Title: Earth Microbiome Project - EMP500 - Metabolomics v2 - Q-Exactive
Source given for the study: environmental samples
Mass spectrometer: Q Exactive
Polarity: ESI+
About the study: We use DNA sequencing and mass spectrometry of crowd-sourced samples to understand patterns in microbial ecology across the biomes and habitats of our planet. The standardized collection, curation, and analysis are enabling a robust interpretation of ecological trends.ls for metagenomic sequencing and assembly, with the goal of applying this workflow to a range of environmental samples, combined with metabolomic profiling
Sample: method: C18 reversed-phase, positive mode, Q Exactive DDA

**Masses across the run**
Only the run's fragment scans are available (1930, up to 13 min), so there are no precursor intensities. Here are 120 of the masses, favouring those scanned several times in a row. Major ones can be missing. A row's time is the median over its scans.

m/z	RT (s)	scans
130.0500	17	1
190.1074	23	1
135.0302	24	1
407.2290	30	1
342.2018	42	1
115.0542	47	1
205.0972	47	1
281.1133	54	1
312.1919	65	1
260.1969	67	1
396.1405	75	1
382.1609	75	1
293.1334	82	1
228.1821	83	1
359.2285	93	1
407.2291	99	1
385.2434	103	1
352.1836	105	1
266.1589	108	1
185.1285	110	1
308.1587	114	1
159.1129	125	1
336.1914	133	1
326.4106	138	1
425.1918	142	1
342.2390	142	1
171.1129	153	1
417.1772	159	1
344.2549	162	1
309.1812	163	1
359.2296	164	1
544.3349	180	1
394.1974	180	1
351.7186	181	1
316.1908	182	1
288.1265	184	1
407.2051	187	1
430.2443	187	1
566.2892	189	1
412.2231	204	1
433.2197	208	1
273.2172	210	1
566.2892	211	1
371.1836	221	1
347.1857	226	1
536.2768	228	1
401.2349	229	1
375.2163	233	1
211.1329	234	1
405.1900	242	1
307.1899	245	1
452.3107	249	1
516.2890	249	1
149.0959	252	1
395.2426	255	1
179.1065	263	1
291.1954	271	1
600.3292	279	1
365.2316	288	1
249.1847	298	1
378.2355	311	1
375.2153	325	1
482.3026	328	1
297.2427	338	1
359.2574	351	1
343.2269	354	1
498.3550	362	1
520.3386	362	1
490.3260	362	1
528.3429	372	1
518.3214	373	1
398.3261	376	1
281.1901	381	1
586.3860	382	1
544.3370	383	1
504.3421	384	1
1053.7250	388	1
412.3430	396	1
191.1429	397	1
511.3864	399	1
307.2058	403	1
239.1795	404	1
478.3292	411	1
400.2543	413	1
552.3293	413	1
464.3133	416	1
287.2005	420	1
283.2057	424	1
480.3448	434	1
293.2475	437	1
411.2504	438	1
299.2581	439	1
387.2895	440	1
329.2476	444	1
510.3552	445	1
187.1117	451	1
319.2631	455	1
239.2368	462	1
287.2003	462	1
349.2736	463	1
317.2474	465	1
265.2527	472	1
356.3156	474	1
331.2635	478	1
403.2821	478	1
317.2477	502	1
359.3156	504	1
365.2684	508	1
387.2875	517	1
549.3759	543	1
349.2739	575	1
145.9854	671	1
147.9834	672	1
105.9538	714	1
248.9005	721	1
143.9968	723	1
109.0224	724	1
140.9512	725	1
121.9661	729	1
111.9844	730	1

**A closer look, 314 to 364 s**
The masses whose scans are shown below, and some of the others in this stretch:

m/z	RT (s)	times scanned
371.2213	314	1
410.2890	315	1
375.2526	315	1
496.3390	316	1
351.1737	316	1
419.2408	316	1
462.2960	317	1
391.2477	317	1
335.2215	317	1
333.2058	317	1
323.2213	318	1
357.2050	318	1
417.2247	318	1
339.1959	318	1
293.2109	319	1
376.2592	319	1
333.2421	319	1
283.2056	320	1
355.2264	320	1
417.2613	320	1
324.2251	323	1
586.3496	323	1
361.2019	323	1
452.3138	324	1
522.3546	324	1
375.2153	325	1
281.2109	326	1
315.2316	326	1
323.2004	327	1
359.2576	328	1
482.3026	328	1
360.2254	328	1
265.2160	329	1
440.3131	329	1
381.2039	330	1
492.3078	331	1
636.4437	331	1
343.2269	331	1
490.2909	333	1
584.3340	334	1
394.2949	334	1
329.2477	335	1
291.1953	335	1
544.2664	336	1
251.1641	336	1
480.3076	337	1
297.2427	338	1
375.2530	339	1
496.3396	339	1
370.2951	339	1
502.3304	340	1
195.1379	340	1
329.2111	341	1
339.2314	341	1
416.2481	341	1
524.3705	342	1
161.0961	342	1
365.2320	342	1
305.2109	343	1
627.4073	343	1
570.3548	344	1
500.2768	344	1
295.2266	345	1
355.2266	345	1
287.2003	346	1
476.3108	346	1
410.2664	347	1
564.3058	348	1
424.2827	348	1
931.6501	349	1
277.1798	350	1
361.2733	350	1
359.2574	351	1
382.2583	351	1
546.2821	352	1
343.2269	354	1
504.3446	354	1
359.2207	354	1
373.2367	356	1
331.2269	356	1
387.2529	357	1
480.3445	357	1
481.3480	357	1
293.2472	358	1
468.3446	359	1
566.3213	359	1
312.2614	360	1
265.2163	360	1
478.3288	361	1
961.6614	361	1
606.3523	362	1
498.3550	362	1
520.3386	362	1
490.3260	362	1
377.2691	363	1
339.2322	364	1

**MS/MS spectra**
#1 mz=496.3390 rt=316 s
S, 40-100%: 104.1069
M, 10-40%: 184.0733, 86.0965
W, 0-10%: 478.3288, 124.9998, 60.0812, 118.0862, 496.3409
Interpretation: C24H50NO7P, seen as [M+H]+: LPC 16:0. Branching and the place of the chain on the backbone are not determined. (lysophosphatidylcholine).
Peak assignments:
- m/z 496.3409 C24H51NO7P+ (precursor)
- m/z 478.3288 C24H49NO6P+ (loss of H2O)
- m/z 184.0733 C5H15NO4P+
- m/z 124.9998 C2H6O4P+
- m/z 104.1069 C5H14NO+
- m/z 86.0965 C5H12N+
- m/z 60.0812 C3H10N+

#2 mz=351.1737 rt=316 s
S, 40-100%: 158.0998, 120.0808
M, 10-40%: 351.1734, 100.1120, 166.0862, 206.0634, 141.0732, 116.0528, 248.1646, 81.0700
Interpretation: Ion C18H27N2O3S+; neutral C18H26N2O3S, RDBE 7; structure open.
Peak assignments:
- m/z 351.1734 C18H27N2O3S+ (precursor)
- m/z 248.1646 C15H22NO2+
- m/z 206.0634 C11H12NOS+
- m/z 166.0862 C9H12NO2+
- m/z 158.0998 C8H16NS+
- m/z 141.0732 C8H13S+
- m/z 120.0808 C8H10N+
- m/z 116.0528 C5H10NS+
- m/z 100.1120 C6H14N+
- m/z 81.0700 C6H9+

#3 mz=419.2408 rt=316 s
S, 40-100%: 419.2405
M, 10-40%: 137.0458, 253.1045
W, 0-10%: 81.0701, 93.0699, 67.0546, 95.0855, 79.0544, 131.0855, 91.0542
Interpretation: Ion formula probably C22H36NaO6+. This ion alone may not settle the call. (p = 0.83).
Peak assignments:
- m/z 419.2405 C22H36NaO6+ (precursor)
- m/z 253.1045 C11H18NaO5+
- m/z 131.0855 C10H11+
- m/z 95.0855 C7H11+
- m/z 93.0699 C7H9+
- m/z 91.0542 C7H7+
- m/z 81.0701 C6H9+
- m/z 79.0544 C6H7+
- m/z 67.0546 C5H7+

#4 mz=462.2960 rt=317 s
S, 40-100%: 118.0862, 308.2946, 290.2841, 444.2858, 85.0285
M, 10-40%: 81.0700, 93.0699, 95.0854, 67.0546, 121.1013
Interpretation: Ion formula probably C25H40N3O5+. (p = 0.53).
Peak assignments:
- m/z 444.2858 C25H38N3O4+ (loss of H2O)
- m/z 290.2841 C20H36N+
- m/z 121.1013 C9H13+
- m/z 118.0862 C5H12NO2+
- m/z 95.0854 C7H11+
- m/z 93.0699 C7H9+
- m/z 85.0285 C4H5O2+
- m/z 81.0700 C6H9+
- m/z 67.0546 C5H7+

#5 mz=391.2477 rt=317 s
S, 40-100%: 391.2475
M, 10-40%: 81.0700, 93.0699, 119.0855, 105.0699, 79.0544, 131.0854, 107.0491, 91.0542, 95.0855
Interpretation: Ion formula C23H35O5+; adduct and structure open. (p = 0.99).
Peak assignments:
- m/z 391.2475 C23H35O5+ (precursor)
- m/z 131.0854 C10H11+
- m/z 119.0855 C9H11+
- m/z 107.0491 C7H7O+
- m/z 105.0699 C8H9+
- m/z 95.0855 C7H11+
- m/z 93.0699 C7H9+
- m/z 91.0542 C7H7+
- m/z 81.0700 C6H9+
- m/z 79.0544 C6H7+

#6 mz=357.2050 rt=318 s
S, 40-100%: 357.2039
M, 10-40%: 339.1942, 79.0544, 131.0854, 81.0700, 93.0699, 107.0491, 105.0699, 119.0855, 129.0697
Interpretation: Ion formula C20H30NaO4+; adduct and structure open. This ion alone may not settle the call. (p = 0.98).
Peak assignments:
- m/z 357.2039 C20H30NaO4+ (precursor)
- m/z 339.1942 C20H28NaO3+ (loss of H2O)
- m/z 131.0854 C10H11+
- m/z 129.0697 C10H9+
- m/z 119.0855 C9H11+
- m/z 107.0491 C7H7O+
- m/z 105.0699 C8H9+
- m/z 93.0699 C7H9+
- m/z 81.0700 C6H9+
- m/z 79.0544 C6H7+

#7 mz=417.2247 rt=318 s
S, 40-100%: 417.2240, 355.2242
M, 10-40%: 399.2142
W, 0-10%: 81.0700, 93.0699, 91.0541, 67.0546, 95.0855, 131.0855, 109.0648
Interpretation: C22H34NaO6+; most likely C22H34O6 as [M+Na]+. No structure assigned. (p = 0.97).
Peak assignments:
- m/z 417.2240 C22H34NaO6+ (precursor)
- m/z 399.2142 C22H32NaO5+ (loss of H2O)
- m/z 355.2242 C21H32NaO3+ (loss of CH2O3)
- m/z 131.0855 C10H11+
- m/z 109.0648 C7H9O+
- m/z 95.0855 C7H11+
- m/z 93.0699 C7H9+
- m/z 91.0541 C7H7+
- m/z 81.0700 C6H9+
- m/z 67.0546 C5H7+

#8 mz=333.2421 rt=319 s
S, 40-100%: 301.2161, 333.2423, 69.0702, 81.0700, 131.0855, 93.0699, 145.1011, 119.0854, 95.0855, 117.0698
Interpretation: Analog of 7-hydroxy-1,4a-dimethyl-9-oxo-7-propan-2-yl-2,3,4,4b,5,6,10,10a-octahydrophenanthrene-1-carboxylic acid (CC(C)C1(O)C=C2C(=O)CC3C(C)(C(=O)O)CCCC3(C)C2CC1); mass difference -1.9793, +CH2 -O. 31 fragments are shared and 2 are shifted. So [M+H]+ of C21H32O3. Treat the relationship as a lead only.
Peak assignments:
- m/z 333.2423 C21H33O3+ (precursor)
- m/z 145.1011 C11H13+
- m/z 131.0855 C10H11+
- m/z 119.0854 C9H11+
- m/z 117.0698 C9H9+
- m/z 95.0855 C7H11+
- m/z 93.0699 C7H9+
- m/z 81.0700 C6H9+
- m/z 69.0702 C5H9+

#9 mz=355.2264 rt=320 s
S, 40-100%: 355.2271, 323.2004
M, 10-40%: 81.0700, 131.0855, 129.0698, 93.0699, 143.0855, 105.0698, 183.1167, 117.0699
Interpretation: Ion formula probably C23H31O3+. (p = 0.78).
Peak assignments:
- m/z 355.2271 C23H31O3+ (precursor)
- m/z 323.2004 C22H27O2+ (loss of CH4O)
- m/z 183.1167 C14H15+
- m/z 143.0855 C11H11+
- m/z 131.0855 C10H11+
- m/z 129.0698 C10H9+
- m/z 117.0699 C9H9+
- m/z 105.0698 C8H9+
- m/z 93.0699 C7H9+
- m/z 81.0700 C6H9+

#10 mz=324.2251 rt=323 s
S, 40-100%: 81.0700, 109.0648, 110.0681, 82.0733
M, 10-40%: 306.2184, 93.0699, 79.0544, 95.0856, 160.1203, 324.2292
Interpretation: Ion formula C19H31O4+; adduct and structure open. What was isolated is the M+1 isotope of that ion. (p = 0.95)

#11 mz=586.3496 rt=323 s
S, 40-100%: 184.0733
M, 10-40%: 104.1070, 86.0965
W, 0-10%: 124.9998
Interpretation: Lipid PC 22:4 (C30H52NO8P, [M+H]+); chains and positions are not fixed. (p = 0.95).
Peak assignments:
- m/z 184.0733 C5H15NO4P+
- m/z 124.9998 C2H6O4P+
- m/z 104.1070 C5H14NO+
- m/z 86.0965 C5H12N+

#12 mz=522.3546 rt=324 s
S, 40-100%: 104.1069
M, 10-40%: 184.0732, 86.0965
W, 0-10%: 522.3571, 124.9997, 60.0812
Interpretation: Ion formula C26H53NO7P+; adduct and structure open. (p = 1.00). Class: Glycerophospholipids.
Peak assignments:
- m/z 522.3571 C26H53NO7P+ (precursor)
- m/z 184.0732 C5H15NO4P+
- m/z 124.9997 C2H6O4P+
- m/z 104.1069 C5H14NO+
- m/z 86.0965 C5H12N+
- m/z 60.0812 C3H10N+

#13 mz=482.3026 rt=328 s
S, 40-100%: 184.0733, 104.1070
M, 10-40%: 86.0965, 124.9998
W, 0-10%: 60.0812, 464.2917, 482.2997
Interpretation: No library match. Tentative formulas, best first: C26H45NO5P+, score 0.65. If right, neutral C26H44NO5P, [M+H]+. If C26H45NO5P+: fragments: 464.2917 C26H43NO4P+, 184.0733 C5H15NO4P+, 124.9998 C2H6O4P+, 104.1070 C5H14NO+, 86.0965 C5H12N+, 60.0812 C3H10N+.

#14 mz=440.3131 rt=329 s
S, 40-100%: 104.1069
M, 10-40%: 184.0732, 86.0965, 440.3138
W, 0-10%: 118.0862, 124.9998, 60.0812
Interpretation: C21H47NO6P+; most likely C21H46NO6P as [M+H]+. No structure assigned. (p = 0.98).
Peak assignments:
- m/z 440.3138 C21H47NO6P+ (precursor)
- m/z 184.0732 C5H15NO4P+
- m/z 124.9998 C2H6O4P+
- m/z 118.0862 C5H12NO2+
- m/z 104.1069 C5H14NO+
- m/z 86.0965 C5H12N+
- m/z 60.0812 C3H10N+

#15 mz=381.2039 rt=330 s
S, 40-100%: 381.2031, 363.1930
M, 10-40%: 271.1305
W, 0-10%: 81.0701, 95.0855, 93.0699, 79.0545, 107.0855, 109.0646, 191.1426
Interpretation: C22H30NaO4+; most likely C22H30O4 as [M+Na]+. No structure assigned. (p = 0.94).
Possible structures for C22H30O4 [M+Na]+ (probability):
- 0.21 delta(9)-Tetrahydrocannabinolic acid, CCCCCc1cc2c(c(O)c1C(=O)O)C1C=C(C)CCC1C(C)(C)O2
- 0.06 13-epi-13-J4-NeuroP, CCC1C(=O)C=CC1C=CC(O)CC=CCC=CCC=CCCC(=O)O
- 0.05 Cannabidiolic acid, C=C(C)C1CCC(C)=CC1c1c(O)cc(CCCCC)c(C(=O)O)c1O
- 0.05 20-epi-20-A4-NeuroP, CCC(O)C=CC1C=CC(=O)C1CC=CCC=CCC=CCCC(=O)O
- 0.04 13-epi-13-A4-NeuroP, CCC1C=CC(=O)C1C=CC(O)CC=CCC=CCC=CCCC(=O)O
- 0.59 none of these
Peak assignments:
- m/z 381.2031 C22H30NaO4+ (precursor)
- m/z 363.1930 C22H28NaO3+ (loss of H2O)
- m/z 271.1305 C15H20NaO3+
- m/z 191.1426 C13H19O+
- m/z 109.0646 C7H9O+
- m/z 107.0855 C8H11+
- m/z 95.0855 C7H11+
- m/z 93.0699 C7H9+
- m/z 81.0701 C6H9+
- m/z 79.0545 C6H7+

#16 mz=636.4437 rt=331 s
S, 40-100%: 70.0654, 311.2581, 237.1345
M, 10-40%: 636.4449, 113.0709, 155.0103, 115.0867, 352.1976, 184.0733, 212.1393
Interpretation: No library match. No formula scored well. Fragments with one fitting formula: 115.0867 C5H11N2O+, 113.0709 C5H9N2O+, 70.0654 C4H8N+.

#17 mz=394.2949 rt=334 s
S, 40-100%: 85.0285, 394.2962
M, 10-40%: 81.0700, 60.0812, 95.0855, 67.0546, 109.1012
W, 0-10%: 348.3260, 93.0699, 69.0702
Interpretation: acylcarnitine; CAR 16:3; C23H39NO4; [M+H]+.
Peak assignments:
- m/z 394.2962 C23H40NO4+ (precursor)
- m/z 109.1012 C8H13+
- m/z 95.0855 C7H11+
- m/z 93.0699 C7H9+
- m/z 85.0285 C4H5O2+
- m/z 81.0700 C6H9+
- m/z 69.0702 C5H9+
- m/z 67.0546 C5H7+
- m/z 60.0812 C3H10N+

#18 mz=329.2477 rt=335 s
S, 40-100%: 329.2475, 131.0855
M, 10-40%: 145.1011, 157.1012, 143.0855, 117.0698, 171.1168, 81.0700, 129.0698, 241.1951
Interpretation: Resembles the [M+H]+ spectrum of FA 20:5 ethyl ester (m/z 331.2632); the precursor differs by -H2. 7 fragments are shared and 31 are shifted. Ion C22H33O2+, neutral C22H32O2. Likely change: two fewer hydrogens (one more ring or double bond). The scaffold is a hypothesis.
Peak assignments:
- m/z 329.2475 C22H33O2+ (precursor)
- m/z 241.1951 C18H25+ (loss of C4H8O2)
- m/z 171.1168 C13H15+
- m/z 157.1012 C12H13+
- m/z 145.1011 C11H13+
- m/z 143.0855 C11H11+
- m/z 131.0855 C10H11+
- m/z 129.0698 C10H9+
- m/z 117.0698 C9H9+
- m/z 81.0700 C6H9+

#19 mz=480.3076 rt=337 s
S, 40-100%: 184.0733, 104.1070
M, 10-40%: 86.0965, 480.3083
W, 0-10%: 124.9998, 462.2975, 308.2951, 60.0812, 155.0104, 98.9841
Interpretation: Lipid: LPC 15:1 (C23H46NO7P, [M+H]+).
Peak assignments:
- m/z 480.3083 C23H47NO7P+ (precursor)
- m/z 462.2975 C23H45NO6P+ (loss of H2O)
- m/z 308.2951 C20H38NO+
- m/z 184.0733 C5H15NO4P+
- m/z 155.0104 C3H8O5P+
- m/z 124.9998 C2H6O4P+
- m/z 104.1070 C5H14NO+
- m/z 86.0965 C5H12N+
- m/z 60.0812 C3H10N+

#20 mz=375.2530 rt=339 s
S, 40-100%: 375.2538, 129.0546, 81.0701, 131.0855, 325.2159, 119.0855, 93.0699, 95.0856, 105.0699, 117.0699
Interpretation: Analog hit: cholic acid | CC(CCC(=O)O)C1CCC2C3C(O)CC4CC(O)CCC4(C)C3CC(O)C12C | [M+H-2H2O]+ | delta +1.9793 | +O -CH2. (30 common, 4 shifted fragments) That gives C23H35O4+. Treat the relationship as a lead only.
Peak assignments:
- m/z 375.2538 C23H35O4+ (precursor)
- m/z 131.0855 C10H11+
- m/z 119.0855 C9H11+
- m/z 117.0699 C9H9+
- m/z 105.0699 C8H9+
- m/z 95.0856 C7H11+
- m/z 93.0699 C7H9+
- m/z 81.0701 C6H9+

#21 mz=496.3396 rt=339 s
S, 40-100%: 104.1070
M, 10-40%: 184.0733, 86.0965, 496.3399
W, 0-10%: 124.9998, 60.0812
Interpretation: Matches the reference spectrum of LPC 16:0: C24H50NO7P, ion [M+H]+. Branching and the place of the chain on the backbone are not determined.
Peak assignments:
- m/z 496.3399 C24H51NO7P+ (precursor)
- m/z 184.0733 C5H15NO4P+
- m/z 124.9998 C2H6O4P+
- m/z 104.1070 C5H14NO+
- m/z 86.0965 C5H12N+
- m/z 60.0812 C3H10N+

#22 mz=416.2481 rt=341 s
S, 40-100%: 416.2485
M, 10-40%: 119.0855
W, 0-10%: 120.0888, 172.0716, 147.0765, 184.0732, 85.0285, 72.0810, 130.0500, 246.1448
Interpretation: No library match. No formula scored well. Fragments with one fitting formula: 172.0716 C6H10N3O3+, 147.0765 C5H11N2O3+, 130.0500 C5H8NO3+, 119.0855 C9H11+, 85.0285 C4H5O2+, 72.0810 C4H10N+.

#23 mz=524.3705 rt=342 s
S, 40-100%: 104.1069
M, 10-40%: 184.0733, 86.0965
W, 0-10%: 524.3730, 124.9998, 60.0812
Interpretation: Ion formula C26H55NO7P+; adduct and structure open. (p = 1.00).
Peak assignments:
- m/z 524.3730 C26H55NO7P+ (precursor)
- m/z 184.0733 C5H15NO4P+
- m/z 124.9998 C2H6O4P+
- m/z 104.1069 C5H14NO+
- m/z 86.0965 C5H12N+
- m/z 60.0812 C3H10N+

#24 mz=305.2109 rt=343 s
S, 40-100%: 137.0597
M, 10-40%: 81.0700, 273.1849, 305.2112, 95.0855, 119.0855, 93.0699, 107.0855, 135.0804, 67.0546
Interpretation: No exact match. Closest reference: Norethandrolone, CCC1(O)CCC2C3CCC4=CC(=O)CCC4C3CCC21C ([M+H]+ 303.2319), shifted by +1.9793 (+O -CH2). (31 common, 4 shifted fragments) So [M+H]+ of C19H28O3. The formula is firmer than the structure.
Peak assignments:
- m/z 305.2112 C19H29O3+ (precursor)
- m/z 137.0597 C8H9O2+
- m/z 135.0804 C9H11O+
- m/z 119.0855 C9H11+
- m/z 107.0855 C8H11+
- m/z 95.0855 C7H11+
- m/z 93.0699 C7H9+
- m/z 81.0700 C6H9+
- m/z 67.0546 C5H7+

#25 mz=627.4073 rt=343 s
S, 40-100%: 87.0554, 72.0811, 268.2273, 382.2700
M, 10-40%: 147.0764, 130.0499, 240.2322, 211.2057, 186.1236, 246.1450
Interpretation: C30H55N6O8+; most likely C30H54N6O8 as [M+H]+. No structure assigned. (p = 0.99). Class: Polypeptides.
Possible structures for C30H54N6O8 [M+H]+ (probability):
- 0.18 CCCCCCCCCCCCCC(=O)NCC(=O)NC(CC(N)=O)C(=O)NC(C(=O)NC(CCC(N)=O)C(=O)O)C(C)C (in silico)
- 0.82 none of these
Peak assignments:
- m/z 382.2700 C20H36N3O4+
- m/z 268.2273 C16H30NO2+
- m/z 246.1450 C10H20N3O4+
- m/z 240.2322 C15H30NO+
- m/z 211.2057 C14H27O+
- m/z 186.1236 C8H16N3O2+
- m/z 147.0764 C5H11N2O3+
- m/z 130.0499 C5H8NO3+
- m/z 87.0554 C3H7N2O+
- m/z 72.0811 C4H10N+

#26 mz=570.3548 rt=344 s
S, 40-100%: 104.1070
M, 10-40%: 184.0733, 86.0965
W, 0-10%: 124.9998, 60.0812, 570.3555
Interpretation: C30H53NO7P+; most likely C30H52NO7P as [M+H]+. No structure assigned. (p = 0.97). Class: Glycerophospholipids.
Peak assignments:
- m/z 570.3555 C30H53NO7P+ (precursor)
- m/z 184.0733 C5H15NO4P+
- m/z 124.9998 C2H6O4P+
- m/z 104.1070 C5H14NO+
- m/z 86.0965 C5H12N+
- m/z 60.0812 C3H10N+

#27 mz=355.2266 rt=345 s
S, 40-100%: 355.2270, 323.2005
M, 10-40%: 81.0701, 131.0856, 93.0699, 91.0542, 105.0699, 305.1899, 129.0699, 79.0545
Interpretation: Ion formula C23H31O3+; adduct and structure open. (p = 1.00).
Peak assignments:
- m/z 355.2270 C23H31O3+ (precursor)
- m/z 323.2005 C22H27O2+ (loss of CH4O)
- m/z 305.1899 C22H25O+
- m/z 131.0856 C10H11+
- m/z 129.0699 C10H9+
- m/z 105.0699 C8H9+
- m/z 93.0699 C7H9+
- m/z 91.0542 C7H7+
- m/z 81.0701 C6H9+
- m/z 79.0545 C6H7+

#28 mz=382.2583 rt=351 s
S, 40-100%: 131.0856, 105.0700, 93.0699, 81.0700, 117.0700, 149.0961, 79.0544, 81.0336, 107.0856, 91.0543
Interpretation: C21H36NO5+; most likely C21H32O5 as [M+NH4]+. No structure assigned. (p = 0.96).
Peak assignments:
- m/z 149.0961 C10H13O+
- m/z 131.0856 C10H11+
- m/z 117.0700 C9H9+
- m/z 107.0856 C8H11+
- m/z 105.0700 C8H9+
- m/z 93.0699 C7H9+
- m/z 91.0543 C7H7+
- m/z 81.0700 C6H9+
- m/z 81.0336 C5H5O+
- m/z 79.0544 C6H7+

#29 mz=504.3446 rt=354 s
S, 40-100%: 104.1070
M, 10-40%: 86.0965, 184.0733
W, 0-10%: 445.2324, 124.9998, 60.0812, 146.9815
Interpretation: C26H51NO6P+; most likely C26H50NO6P as [M+H]+. No structure assigned. (p = 0.91). Class: Glycerophospholipids.
Peak assignments:
- m/z 184.0733 C5H15NO4P+
- m/z 124.9998 C2H6O4P+
- m/z 104.1070 C5H14NO+
- m/z 86.0965 C5H12N+
- m/z 60.0812 C3H10N+

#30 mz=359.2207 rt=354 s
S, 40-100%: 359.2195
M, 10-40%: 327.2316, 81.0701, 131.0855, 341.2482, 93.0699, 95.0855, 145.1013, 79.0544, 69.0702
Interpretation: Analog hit: Gitoxigenin | CC12CCC(O)CC1CCC1C2CCC2(C)C(C3=CC(=O)OC3)C(O)CC12O | [M+H-H2O]+ | delta -14.0157 | -CH2. 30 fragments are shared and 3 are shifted. That gives C22H31O4+. The formula is firmer than the structure.
Peak assignments:
- m/z 359.2195 C22H31O4+ (precursor)
- m/z 145.1013 C11H13+
- m/z 131.0855 C10H11+
- m/z 95.0855 C7H11+
- m/z 93.0699 C7H9+
- m/z 81.0701 C6H9+
- m/z 79.0544 C6H7+

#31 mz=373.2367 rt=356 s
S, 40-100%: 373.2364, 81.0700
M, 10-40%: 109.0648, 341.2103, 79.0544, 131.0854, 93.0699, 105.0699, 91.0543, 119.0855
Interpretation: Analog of Canrenoic acid (CC12CCC(=O)C=C1C=CC1C2CCC2(C)C1CCC2(O)CCC(=O)O); mass difference +14.0157, +CH2. (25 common, 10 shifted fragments) That gives C23H32O4 ([M+H]+). Treat the relationship as a lead only.
Peak assignments:
- m/z 373.2364 C23H33O4+ (precursor)
- m/z 131.0854 C10H11+
- m/z 119.0855 C9H11+
- m/z 109.0648 C7H9O+
- m/z 105.0699 C8H9+
- m/z 93.0699 C7H9+
- m/z 91.0543 C7H7+
- m/z 81.0700 C6H9+
- m/z 79.0544 C6H7+

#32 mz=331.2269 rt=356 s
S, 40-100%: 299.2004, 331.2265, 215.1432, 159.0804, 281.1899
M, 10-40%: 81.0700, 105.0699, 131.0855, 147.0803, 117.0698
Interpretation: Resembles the [M+H]+ spectrum of a known compound (CCCCC=CC=CC1=C(C=CCCCCC(=O)O)CCC1=O, m/z 317.2111); the precursor differs by +CH2. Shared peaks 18, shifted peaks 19. Ion C21H31O3+, neutral C21H30O3. Probably one more CH2 (methylated form or homolog); the site is not known. Treat the relationship as a lead only.
Peak assignments:
- m/z 331.2265 C21H31O3+ (precursor)
- m/z 299.2004 C20H27O2+ (loss of CH4O)
- m/z 281.1899 C20H25O+
- m/z 215.1432 C15H19O+
- m/z 159.0804 C11H11O+
- m/z 147.0803 C10H11O+
- m/z 131.0855 C10H11+
- m/z 117.0698 C9H9+
- m/z 105.0699 C8H9+
- m/z 81.0700 C6H9+

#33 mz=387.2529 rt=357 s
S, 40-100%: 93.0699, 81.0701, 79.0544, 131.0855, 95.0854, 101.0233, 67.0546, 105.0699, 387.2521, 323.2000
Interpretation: Tentative: Bufalin (C24H34O4, [M+H]+), CC12CCC(O)CC1CCC1C2CCC2(C)C(c3ccc(=O)oc3)CCC12O, or a close isomer.
Peak assignments:
- m/z 387.2521 C24H35O4+ (precursor)
- m/z 131.0855 C10H11+
- m/z 105.0699 C8H9+
- m/z 95.0854 C7H11+
- m/z 93.0699 C7H9+
- m/z 81.0701 C6H9+
- m/z 79.0544 C6H7+
- m/z 67.0546 C5H7+

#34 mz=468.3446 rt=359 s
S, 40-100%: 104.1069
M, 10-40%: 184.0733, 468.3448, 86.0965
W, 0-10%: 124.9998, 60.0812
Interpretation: Ion formula C23H51NO6P+; adduct and structure open. (p = 0.99). Class: Glycerophospholipids. Possibly formed in the source.
Peak assignments:
- m/z 468.3448 C23H51NO6P+ (precursor)
- m/z 184.0733 C5H15NO4P+
- m/z 124.9998 C2H6O4P+
- m/z 104.1069 C5H14NO+
- m/z 86.0965 C5H12N+
- m/z 60.0812 C3H10N+

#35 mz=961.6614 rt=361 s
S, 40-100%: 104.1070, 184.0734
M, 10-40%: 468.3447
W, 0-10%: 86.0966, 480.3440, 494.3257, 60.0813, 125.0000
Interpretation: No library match. No formula scored well. Fragments with one fitting formula: 104.1070 C5H14NO+, 86.0966 C5H12N+.

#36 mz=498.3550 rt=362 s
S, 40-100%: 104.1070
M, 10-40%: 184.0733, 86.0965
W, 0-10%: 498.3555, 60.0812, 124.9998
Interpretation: C24H53NO7P+; most likely C24H52NO7P as [M+H]+. No structure assigned. (p = 0.98). Class: Glycerophospholipids.
Peak assignments:
- m/z 498.3555 C24H53NO7P+ (precursor)
- m/z 184.0733 C5H15NO4P+
- m/z 104.1070 C5H14NO+
- m/z 86.0965 C5H12N+
- m/z 60.0812 C3H10N+

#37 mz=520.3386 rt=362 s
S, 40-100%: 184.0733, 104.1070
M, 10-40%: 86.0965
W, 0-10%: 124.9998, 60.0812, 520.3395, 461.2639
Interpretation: Comes out with scan 36, and together they fit one molecule, C24H52NO7P, as [M+H]+ there and [M+Na]+ here. Without that clue: C26H51NO7P+; most likely C26H50NO7P as [M+H]+. No structure assigned. (p = 0.97). Class: Glycerophospholipids.
Peak assignments:
- m/z 520.3395 C26H51NO7P+ (precursor)
- m/z 184.0733 C5H15NO4P+
- m/z 124.9998 C2H6O4P+
- m/z 104.1070 C5H14NO+
- m/z 86.0965 C5H12N+
- m/z 60.0812 C3H10N+

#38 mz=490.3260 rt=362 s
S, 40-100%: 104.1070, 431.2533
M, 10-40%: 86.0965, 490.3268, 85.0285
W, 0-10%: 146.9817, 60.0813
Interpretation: Likely the lipid LPC O-15:0 (C23H50NO6P, [M+Na]+). (p = 0.71).
Peak assignments:
- m/z 490.3268 C23H50NNaO6P+ (precursor)
- m/z 431.2533 C20H41NaO6P+ (loss of C3H9N)
- m/z 146.9817 C2H5NaO4P+
- m/z 104.1070 C5H14NO+
- m/z 86.0965 C5H12N+
- m/z 85.0285 C4H5O2+

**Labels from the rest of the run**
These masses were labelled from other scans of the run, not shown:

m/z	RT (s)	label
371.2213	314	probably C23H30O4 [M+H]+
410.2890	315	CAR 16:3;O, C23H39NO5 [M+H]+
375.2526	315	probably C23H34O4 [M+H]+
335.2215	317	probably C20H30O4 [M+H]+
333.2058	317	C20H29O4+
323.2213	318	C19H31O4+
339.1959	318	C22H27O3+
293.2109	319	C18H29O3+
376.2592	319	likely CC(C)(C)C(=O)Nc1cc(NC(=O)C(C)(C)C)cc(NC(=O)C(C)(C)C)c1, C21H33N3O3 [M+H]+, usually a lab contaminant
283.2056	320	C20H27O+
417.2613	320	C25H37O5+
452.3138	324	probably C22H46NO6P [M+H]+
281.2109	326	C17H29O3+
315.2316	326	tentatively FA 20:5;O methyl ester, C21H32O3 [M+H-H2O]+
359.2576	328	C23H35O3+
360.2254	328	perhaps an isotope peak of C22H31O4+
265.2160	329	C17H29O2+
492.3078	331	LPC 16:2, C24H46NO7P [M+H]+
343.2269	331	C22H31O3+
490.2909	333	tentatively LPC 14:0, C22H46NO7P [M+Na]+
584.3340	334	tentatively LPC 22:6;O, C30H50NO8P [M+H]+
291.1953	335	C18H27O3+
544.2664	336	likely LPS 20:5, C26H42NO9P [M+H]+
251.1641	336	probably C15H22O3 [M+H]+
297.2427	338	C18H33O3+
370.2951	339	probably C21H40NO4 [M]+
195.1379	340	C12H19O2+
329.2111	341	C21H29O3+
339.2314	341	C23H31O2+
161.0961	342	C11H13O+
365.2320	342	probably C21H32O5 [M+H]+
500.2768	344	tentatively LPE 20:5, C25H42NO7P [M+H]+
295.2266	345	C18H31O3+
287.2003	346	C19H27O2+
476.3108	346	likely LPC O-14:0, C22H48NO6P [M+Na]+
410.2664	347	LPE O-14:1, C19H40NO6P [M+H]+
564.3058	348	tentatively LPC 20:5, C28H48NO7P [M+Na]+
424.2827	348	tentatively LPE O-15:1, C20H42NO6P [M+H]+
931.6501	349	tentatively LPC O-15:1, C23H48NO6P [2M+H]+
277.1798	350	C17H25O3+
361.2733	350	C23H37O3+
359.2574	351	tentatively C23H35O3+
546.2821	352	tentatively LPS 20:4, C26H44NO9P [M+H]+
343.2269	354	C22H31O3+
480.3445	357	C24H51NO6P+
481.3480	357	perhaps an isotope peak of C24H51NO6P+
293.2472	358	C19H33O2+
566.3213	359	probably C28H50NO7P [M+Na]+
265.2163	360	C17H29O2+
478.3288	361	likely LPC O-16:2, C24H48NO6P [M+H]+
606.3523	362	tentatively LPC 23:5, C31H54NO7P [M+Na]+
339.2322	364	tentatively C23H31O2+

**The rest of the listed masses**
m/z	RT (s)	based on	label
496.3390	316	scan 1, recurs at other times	putatively LPC 16:0, C24H50NO7P [M+H]+ (perhaps background, or a peak's tail)
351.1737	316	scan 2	C18H27N2O3S+
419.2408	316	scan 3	tentatively C22H36NaO6+
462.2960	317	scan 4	tentatively C25H40N3O5+
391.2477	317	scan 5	C23H35O5+
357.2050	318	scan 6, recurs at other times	probably C20H30NaO4+ (perhaps background, or a peak's tail)
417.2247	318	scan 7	probably C22H34O6 [M+Na]+
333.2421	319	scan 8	probably C21H32O3 [M+H]+
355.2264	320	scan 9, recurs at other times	tentatively C23H31O3+ (perhaps background, or a peak's tail)
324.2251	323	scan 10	perhaps an isotope peak of C19H31O4+
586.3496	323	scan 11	PC 22:4, C30H52NO8P [M+H]+
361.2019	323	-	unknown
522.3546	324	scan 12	C26H53NO7P+
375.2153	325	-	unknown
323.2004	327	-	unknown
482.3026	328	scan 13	unknown
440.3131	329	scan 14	probably C21H46NO6P [M+H]+
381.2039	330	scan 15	probably C22H30O4 [M+Na]+
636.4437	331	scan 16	unknown
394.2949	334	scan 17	CAR 16:3, C23H39NO4 [M+H]+
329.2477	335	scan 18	probably C22H32O2 [M+H]+
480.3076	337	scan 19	LPC 15:1, C23H46NO7P [M+H]+
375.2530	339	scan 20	C23H35O4+
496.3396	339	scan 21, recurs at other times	putatively LPC 16:0, C24H50NO7P [M+H]+ (perhaps background, or a peak's tail)
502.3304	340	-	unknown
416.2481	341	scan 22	unknown
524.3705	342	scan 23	C26H55NO7P+
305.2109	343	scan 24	probably C19H28O3 [M+H]+
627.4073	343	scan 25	probably C30H54N6O8 [M+H]+
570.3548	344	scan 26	probably C30H52NO7P [M+H]+
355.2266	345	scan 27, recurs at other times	C23H31O3+ (perhaps background, or a peak's tail)
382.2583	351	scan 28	probably C21H32O5 [M+NH4]+
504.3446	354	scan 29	probably C26H50NO6P [M+H]+
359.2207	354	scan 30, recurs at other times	C22H31O4+ (perhaps background, or a peak's tail)
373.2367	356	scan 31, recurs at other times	probably C23H32O4 [M+H]+ (perhaps background, or a peak's tail)
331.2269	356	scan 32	probably C21H30O3 [M+H]+
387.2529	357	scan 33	tentatively Bufalin or an isomer, C24H34O4 [M+H]+
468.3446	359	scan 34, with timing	probably [M+H]+ of the molecule that gives 490.3260 (likely LPC O-15:0)
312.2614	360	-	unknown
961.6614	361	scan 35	unknown
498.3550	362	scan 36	probably C24H52NO7P [M+H]+
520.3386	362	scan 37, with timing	probably C26H50NO7P [M+H]+, though it may just be [M+Na]+ of the molecule that gives 498.3550 (C24H52NO7P)
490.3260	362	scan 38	likely LPC O-15:0, C23H50NO6P [M+Na]+
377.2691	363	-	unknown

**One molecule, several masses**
- At 362 s, 2 masses probably come from one molecule, likely LPC O-15:0 (C23H50NO6P): 490.3260 [M+Na]+ and 468.3446 [M+H]+.